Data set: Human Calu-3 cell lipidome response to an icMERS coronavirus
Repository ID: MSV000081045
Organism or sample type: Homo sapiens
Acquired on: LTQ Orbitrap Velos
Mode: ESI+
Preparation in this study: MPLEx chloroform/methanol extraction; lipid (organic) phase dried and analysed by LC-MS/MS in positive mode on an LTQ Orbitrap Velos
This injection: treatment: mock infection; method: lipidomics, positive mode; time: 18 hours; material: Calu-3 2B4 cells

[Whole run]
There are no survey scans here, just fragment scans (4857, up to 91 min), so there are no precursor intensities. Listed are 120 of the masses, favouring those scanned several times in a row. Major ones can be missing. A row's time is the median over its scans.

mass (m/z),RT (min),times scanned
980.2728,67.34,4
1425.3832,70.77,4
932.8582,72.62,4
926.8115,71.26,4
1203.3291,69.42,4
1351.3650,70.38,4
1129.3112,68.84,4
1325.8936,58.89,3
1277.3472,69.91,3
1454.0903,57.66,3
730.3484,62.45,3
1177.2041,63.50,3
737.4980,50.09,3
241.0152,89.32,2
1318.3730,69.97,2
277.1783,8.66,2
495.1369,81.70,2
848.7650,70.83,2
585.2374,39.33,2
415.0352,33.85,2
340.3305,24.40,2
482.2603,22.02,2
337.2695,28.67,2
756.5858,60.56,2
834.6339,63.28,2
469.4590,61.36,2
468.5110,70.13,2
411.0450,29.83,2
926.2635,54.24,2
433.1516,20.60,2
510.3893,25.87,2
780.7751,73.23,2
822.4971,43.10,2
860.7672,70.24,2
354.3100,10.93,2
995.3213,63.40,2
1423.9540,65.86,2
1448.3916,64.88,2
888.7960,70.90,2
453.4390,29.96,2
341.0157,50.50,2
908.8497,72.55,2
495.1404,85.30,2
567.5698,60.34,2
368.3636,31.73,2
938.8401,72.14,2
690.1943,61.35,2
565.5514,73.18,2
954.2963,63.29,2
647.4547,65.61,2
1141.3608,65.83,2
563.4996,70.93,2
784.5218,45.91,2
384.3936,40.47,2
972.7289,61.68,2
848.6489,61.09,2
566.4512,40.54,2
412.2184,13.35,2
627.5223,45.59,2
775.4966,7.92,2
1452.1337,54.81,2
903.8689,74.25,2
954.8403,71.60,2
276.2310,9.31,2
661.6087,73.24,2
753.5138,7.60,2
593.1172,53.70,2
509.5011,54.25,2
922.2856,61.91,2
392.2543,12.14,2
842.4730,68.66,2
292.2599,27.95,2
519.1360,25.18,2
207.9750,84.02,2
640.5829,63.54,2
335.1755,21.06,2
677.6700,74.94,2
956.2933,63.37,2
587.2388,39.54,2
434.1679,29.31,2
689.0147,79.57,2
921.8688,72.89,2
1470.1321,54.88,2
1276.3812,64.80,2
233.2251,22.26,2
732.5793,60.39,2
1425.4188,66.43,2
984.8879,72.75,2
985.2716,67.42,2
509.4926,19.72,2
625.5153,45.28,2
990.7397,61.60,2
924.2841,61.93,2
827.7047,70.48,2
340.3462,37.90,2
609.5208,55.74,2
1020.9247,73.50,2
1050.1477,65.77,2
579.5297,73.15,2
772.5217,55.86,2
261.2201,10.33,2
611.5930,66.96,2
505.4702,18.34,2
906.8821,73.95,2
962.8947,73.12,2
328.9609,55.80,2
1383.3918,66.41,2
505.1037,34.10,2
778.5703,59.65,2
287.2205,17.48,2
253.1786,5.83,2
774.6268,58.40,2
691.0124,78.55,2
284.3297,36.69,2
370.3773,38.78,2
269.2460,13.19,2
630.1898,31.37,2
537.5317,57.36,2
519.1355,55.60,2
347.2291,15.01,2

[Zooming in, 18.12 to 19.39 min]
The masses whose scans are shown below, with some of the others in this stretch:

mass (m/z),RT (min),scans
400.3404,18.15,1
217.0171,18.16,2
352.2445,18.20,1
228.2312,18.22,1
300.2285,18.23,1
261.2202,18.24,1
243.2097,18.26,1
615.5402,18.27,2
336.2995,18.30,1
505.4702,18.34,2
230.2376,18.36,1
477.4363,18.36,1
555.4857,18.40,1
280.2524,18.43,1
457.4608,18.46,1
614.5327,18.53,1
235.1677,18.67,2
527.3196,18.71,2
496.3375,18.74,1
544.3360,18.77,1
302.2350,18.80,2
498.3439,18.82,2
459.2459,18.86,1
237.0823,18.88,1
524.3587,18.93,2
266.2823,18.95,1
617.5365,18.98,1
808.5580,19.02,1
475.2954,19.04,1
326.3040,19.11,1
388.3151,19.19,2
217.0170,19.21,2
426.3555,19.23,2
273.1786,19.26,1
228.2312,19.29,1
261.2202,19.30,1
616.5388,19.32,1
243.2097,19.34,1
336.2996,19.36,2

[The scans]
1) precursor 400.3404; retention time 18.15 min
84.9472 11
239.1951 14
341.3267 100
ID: Ion formula probably C23H46NO4+. This scan alone may not settle the call.

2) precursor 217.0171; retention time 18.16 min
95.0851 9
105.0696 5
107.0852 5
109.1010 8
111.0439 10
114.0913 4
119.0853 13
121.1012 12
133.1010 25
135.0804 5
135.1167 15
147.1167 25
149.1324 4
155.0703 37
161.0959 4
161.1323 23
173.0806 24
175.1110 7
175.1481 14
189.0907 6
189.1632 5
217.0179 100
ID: Low-mass fragments fit 111.0439 C6H7O2+.

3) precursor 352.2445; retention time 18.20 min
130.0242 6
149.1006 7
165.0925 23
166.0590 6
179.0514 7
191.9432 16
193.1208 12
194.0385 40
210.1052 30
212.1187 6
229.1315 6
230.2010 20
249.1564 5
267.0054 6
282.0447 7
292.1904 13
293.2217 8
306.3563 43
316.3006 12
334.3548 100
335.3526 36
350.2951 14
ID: Ion formula probably C18H35NNaO4+. This scan alone may not settle the call. Some main peaks are unassigned, so the spectrum may be mixed.

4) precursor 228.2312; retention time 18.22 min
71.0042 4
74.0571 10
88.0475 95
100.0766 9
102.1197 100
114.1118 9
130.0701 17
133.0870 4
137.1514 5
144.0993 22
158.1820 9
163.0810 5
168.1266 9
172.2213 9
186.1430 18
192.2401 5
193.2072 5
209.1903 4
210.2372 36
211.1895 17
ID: Ion formula probably C14H30NO+. This scan alone may not settle the call. Some main peaks are unassigned, so the spectrum may be mixed.

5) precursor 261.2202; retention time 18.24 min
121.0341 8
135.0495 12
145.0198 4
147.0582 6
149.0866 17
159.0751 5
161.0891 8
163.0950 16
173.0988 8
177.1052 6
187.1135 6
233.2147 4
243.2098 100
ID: Ion formula probably C18H29O+.
Annotated peaks:
- 243.2098 C18H27+ (H2O lost)

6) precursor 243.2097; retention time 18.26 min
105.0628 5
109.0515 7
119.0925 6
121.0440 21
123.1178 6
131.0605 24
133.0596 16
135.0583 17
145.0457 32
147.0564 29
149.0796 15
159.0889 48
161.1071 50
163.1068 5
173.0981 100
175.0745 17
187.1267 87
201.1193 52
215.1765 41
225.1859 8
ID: Not annotated.

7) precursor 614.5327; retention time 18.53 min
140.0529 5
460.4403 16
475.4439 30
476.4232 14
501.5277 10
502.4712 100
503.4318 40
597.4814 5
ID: Reads as inorganic or metal-containing ion. This scan alone may not settle the call.

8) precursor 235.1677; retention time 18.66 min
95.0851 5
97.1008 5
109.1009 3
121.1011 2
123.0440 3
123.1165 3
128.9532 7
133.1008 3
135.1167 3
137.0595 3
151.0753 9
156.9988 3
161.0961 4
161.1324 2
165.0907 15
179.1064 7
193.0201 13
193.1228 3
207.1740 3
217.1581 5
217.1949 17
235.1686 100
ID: C15H23O2+; most likely C15H22O2 as [M+H]+. No structure assigned.
Annotated peaks:
- 95.0851 C7H11+
- 97.1008 C7H13+
- 109.1009 C8H13+
- 121.1011 C9H13+
- 123.0440 C7H7O2+
- 123.1165 C9H15+
- 133.1008 C10H13+
- 135.1167 C10H15+
- 137.0595 C8H9O2+ (C7H14 lost)
- 151.0753 C9H11O2+ (C6H12 lost)
- 161.0961 C11H13O+ (C4H10O lost)
- 161.1324 C12H17+ (C3H6O2 lost)
- 165.0907 C10H13O2+ (C5H10 lost)
- 179.1064 C11H15O2+ (C4H8 lost)
- 193.1228 C12H17O2+ (C3H6 lost)
- 207.1740 C14H23O+ (CO lost)
- 217.1581 C15H21O+ (H2O lost)
- 235.1686 C15H23O2+ (precursor)

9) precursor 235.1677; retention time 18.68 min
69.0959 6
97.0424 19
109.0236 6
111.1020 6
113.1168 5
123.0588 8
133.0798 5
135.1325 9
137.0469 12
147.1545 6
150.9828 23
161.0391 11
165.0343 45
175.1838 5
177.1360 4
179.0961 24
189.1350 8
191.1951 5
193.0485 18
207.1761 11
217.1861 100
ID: Composition C15H23O2+; not identified further. This scan alone may not settle the call. Some main peaks are unassigned, so the spectrum may be mixed.

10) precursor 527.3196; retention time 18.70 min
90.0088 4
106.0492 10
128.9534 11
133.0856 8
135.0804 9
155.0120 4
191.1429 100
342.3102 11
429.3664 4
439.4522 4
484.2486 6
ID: Low-mass fragments fit 135.0804 C9H11O+, 133.0856 C6H13O3+, 106.0492 C3H8NO3+.

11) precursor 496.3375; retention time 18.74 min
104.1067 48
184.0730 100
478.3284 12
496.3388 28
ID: Fragments are those of a lysophosphatidylcholine. Mass fits LPC 16:0, C24H50NO7P, as [M+H]+. The spectrum gives chain length, not branching or attachment site.
Annotated peaks:
- 104.1067 C5H14NO+
- 184.0730 C5H15NO4P+
- 478.3284 C24H49NO6P+ (H2O lost)
- 496.3388 C24H51NO7P+ (precursor)

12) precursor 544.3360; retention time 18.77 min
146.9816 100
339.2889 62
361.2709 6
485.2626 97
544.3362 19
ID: C26H52NNaO7P+; most likely C26H52NO7P as [M+Na]+. No structure assigned. Likely class: Glycerophospholipids.
Annotated peaks:
- 146.9816 C2H5NaO4P+
- 339.2889 C21H39O3+
- 361.2709 C21H38NaO3+
- 485.2626 C23H43NaO7P+ (C3H9N lost)
- 544.3362 C26H52NNaO7P+ (precursor)

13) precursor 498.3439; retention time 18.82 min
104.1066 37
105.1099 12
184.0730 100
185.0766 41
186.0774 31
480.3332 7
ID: Composition C24H51NO7P+; not identified further. Likely class: Glycerophospholipids. What was isolated is the M+2 isotope of that ion.

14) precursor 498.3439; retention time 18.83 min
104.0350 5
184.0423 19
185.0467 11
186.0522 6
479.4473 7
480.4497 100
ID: Ion formula probably C24H51NO7P+. What was isolated is the M+2 isotope of that ion.

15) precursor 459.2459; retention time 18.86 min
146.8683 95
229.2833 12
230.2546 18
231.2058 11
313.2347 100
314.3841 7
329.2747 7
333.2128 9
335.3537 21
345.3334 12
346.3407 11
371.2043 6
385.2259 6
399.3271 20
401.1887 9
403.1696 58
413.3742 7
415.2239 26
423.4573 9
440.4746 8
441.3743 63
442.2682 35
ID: Ion formula probably C21H41NaO7P+. This scan alone may not settle the call.

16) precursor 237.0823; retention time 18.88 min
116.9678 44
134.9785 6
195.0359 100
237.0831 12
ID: Reads as inorganic or metal-containing ion.

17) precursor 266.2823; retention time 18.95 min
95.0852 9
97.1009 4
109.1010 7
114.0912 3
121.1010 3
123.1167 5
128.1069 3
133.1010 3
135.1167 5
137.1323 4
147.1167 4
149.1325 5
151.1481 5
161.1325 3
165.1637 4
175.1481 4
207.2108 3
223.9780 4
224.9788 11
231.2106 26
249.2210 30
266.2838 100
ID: Ion formula probably C18H36N+. This scan alone may not settle the call.

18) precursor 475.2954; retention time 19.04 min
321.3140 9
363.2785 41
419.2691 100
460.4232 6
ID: [M+H]+ of C28H43O4P; best candidate, uncertain: bis(2,4-ditert-butylphenyl) hydrogen phosphate, CC(C)(C)c1ccc(OP(=O)(O)Oc2ccc(C(C)(C)C)cc2C(C)(C)C)c(C(C)(C)C)c1. Likely class: Organic phosphoric acids and derivatives. This scan alone may not settle the call.
Annotated peaks:
- 321.3140 C22H41O+
- 419.2691 C25H40O3P+ (C3H4O lost)
Ranked candidates for C28H43O4P [M+H]+:
- 0.52 bis(2,4-ditert-butylphenyl) hydrogen phosphate, CC(C)(C)c1ccc(OP(=O)(O)Oc2ccc(C(C)(C)C)cc2C(C)(C)C)c(C(C)(C)C)c1
- 0.48 something else

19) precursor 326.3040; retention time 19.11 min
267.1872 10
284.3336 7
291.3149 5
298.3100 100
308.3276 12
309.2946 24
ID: Composition C20H40NO2+; not identified further.
Annotated peaks:
- 298.3100 C19H40NO+ (CO lost)

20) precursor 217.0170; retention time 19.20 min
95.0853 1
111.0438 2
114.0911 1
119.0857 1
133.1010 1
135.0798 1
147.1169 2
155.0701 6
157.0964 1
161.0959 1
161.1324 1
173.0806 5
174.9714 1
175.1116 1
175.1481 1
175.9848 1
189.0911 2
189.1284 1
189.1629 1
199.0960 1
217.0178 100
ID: Losses from the precursor: C3H6 to 174.9714. Low-mass fragments fit 111.0438 C6H7O2+.

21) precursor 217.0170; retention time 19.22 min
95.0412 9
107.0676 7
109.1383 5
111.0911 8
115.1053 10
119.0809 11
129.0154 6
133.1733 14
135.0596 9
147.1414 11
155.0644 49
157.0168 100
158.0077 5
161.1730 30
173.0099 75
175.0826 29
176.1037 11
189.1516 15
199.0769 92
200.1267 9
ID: Unknown.

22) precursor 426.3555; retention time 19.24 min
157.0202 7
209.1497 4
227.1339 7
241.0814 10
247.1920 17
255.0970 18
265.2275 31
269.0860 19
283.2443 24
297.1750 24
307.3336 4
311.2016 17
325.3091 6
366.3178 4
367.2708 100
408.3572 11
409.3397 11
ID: Ion formula probably C25H48NO4+.

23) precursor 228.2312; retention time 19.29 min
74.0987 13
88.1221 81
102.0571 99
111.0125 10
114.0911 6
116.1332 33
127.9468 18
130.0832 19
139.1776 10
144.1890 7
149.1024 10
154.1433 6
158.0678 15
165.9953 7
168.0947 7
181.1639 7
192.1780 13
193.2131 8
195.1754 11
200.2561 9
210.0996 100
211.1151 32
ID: Ion formula probably C14H30NO+. This scan alone may not settle the call. Some main peaks are unassigned, so the spectrum may be mixed.

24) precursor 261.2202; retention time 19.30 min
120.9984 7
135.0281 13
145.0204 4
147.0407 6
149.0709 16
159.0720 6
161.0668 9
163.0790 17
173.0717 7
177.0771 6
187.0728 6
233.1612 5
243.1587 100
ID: Ion formula probably C18H29O+. This scan alone may not settle the call. Some main peaks are unassigned, so the spectrum may be mixed.

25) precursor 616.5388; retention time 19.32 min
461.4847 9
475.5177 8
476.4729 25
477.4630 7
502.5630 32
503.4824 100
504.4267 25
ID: Reads as inorganic or metal-containing ion. This scan alone may not settle the call.

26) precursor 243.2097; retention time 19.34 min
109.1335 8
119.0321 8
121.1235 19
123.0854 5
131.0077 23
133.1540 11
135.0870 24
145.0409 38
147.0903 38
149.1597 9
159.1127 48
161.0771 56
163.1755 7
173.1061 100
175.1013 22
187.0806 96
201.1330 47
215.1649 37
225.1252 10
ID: Composition C18H27+; not identified further. This scan alone may not settle the call. Some main peaks are unassigned, so the spectrum may be mixed.

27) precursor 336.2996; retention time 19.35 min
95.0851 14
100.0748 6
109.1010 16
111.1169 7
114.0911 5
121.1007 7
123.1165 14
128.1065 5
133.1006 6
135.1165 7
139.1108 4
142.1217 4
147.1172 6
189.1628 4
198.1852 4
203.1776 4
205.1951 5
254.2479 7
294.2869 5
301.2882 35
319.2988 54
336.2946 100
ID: Low-mass fragments fit 147.1172 C11H15+, 135.1165 C10H15+, 133.1006 C10H13+, 123.1165 C9H15+, 121.1007 C9H13+, 114.0911 C6H12NO+, 111.1169 C8H15+, 109.1010 C8H13+, 95.0851 C7H11+.

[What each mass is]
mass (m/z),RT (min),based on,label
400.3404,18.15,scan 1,tentatively C23H46NO4+
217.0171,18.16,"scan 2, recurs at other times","unlabelled (perhaps background, or a peak's tail)"
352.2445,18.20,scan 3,tentatively C18H35NNaO4+ (the spectrum may be mixed)
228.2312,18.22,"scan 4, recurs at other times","tentatively C14H30NO+ (the spectrum may be mixed) (perhaps background, or a peak's tail)"
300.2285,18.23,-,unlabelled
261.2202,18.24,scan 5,tentatively C18H29O+
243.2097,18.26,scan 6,unlabelled
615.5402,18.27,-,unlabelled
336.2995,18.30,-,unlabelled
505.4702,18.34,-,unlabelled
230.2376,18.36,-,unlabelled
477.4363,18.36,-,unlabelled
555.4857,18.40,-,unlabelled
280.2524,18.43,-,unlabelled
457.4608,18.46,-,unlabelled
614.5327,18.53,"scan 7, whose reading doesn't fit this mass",unlabelled
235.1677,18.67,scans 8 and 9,probably C15H22O2 [M+H]+
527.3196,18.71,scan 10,unlabelled
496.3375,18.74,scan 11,"LPC 16:0, C24H50NO7P [M+H]+"
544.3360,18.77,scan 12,probably C26H52NO7P [M+Na]+
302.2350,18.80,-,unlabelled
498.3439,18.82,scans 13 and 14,perhaps an isotope peak of C24H51NO7P+
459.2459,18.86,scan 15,tentatively C21H41NaO7P+
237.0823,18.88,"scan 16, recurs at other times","probably an inorganic or metal-containing ion (perhaps background, or a peak's tail)"
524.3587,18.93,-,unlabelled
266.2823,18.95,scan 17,tentatively C18H36N+
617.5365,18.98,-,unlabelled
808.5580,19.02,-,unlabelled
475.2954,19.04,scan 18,"tentatively bis(2,4-ditert-butylphenyl) hydrogen phosphate, C28H43O4P [M+H]+, usually a lab contaminant"
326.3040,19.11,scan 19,C20H40NO2+
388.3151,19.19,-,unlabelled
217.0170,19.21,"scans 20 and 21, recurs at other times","unlabelled (perhaps background, or a peak's tail)"
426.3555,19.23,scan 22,tentatively C25H48NO4+
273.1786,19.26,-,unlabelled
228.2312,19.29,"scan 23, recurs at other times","tentatively C14H30NO+ (the spectrum may be mixed) (perhaps background, or a peak's tail)"
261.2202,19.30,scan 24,tentatively C18H29O+ (the spectrum may be mixed)
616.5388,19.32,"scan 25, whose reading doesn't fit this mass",unlabelled
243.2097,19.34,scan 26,probably C18H27+ (the spectrum may be mixed)
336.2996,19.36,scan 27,unlabelled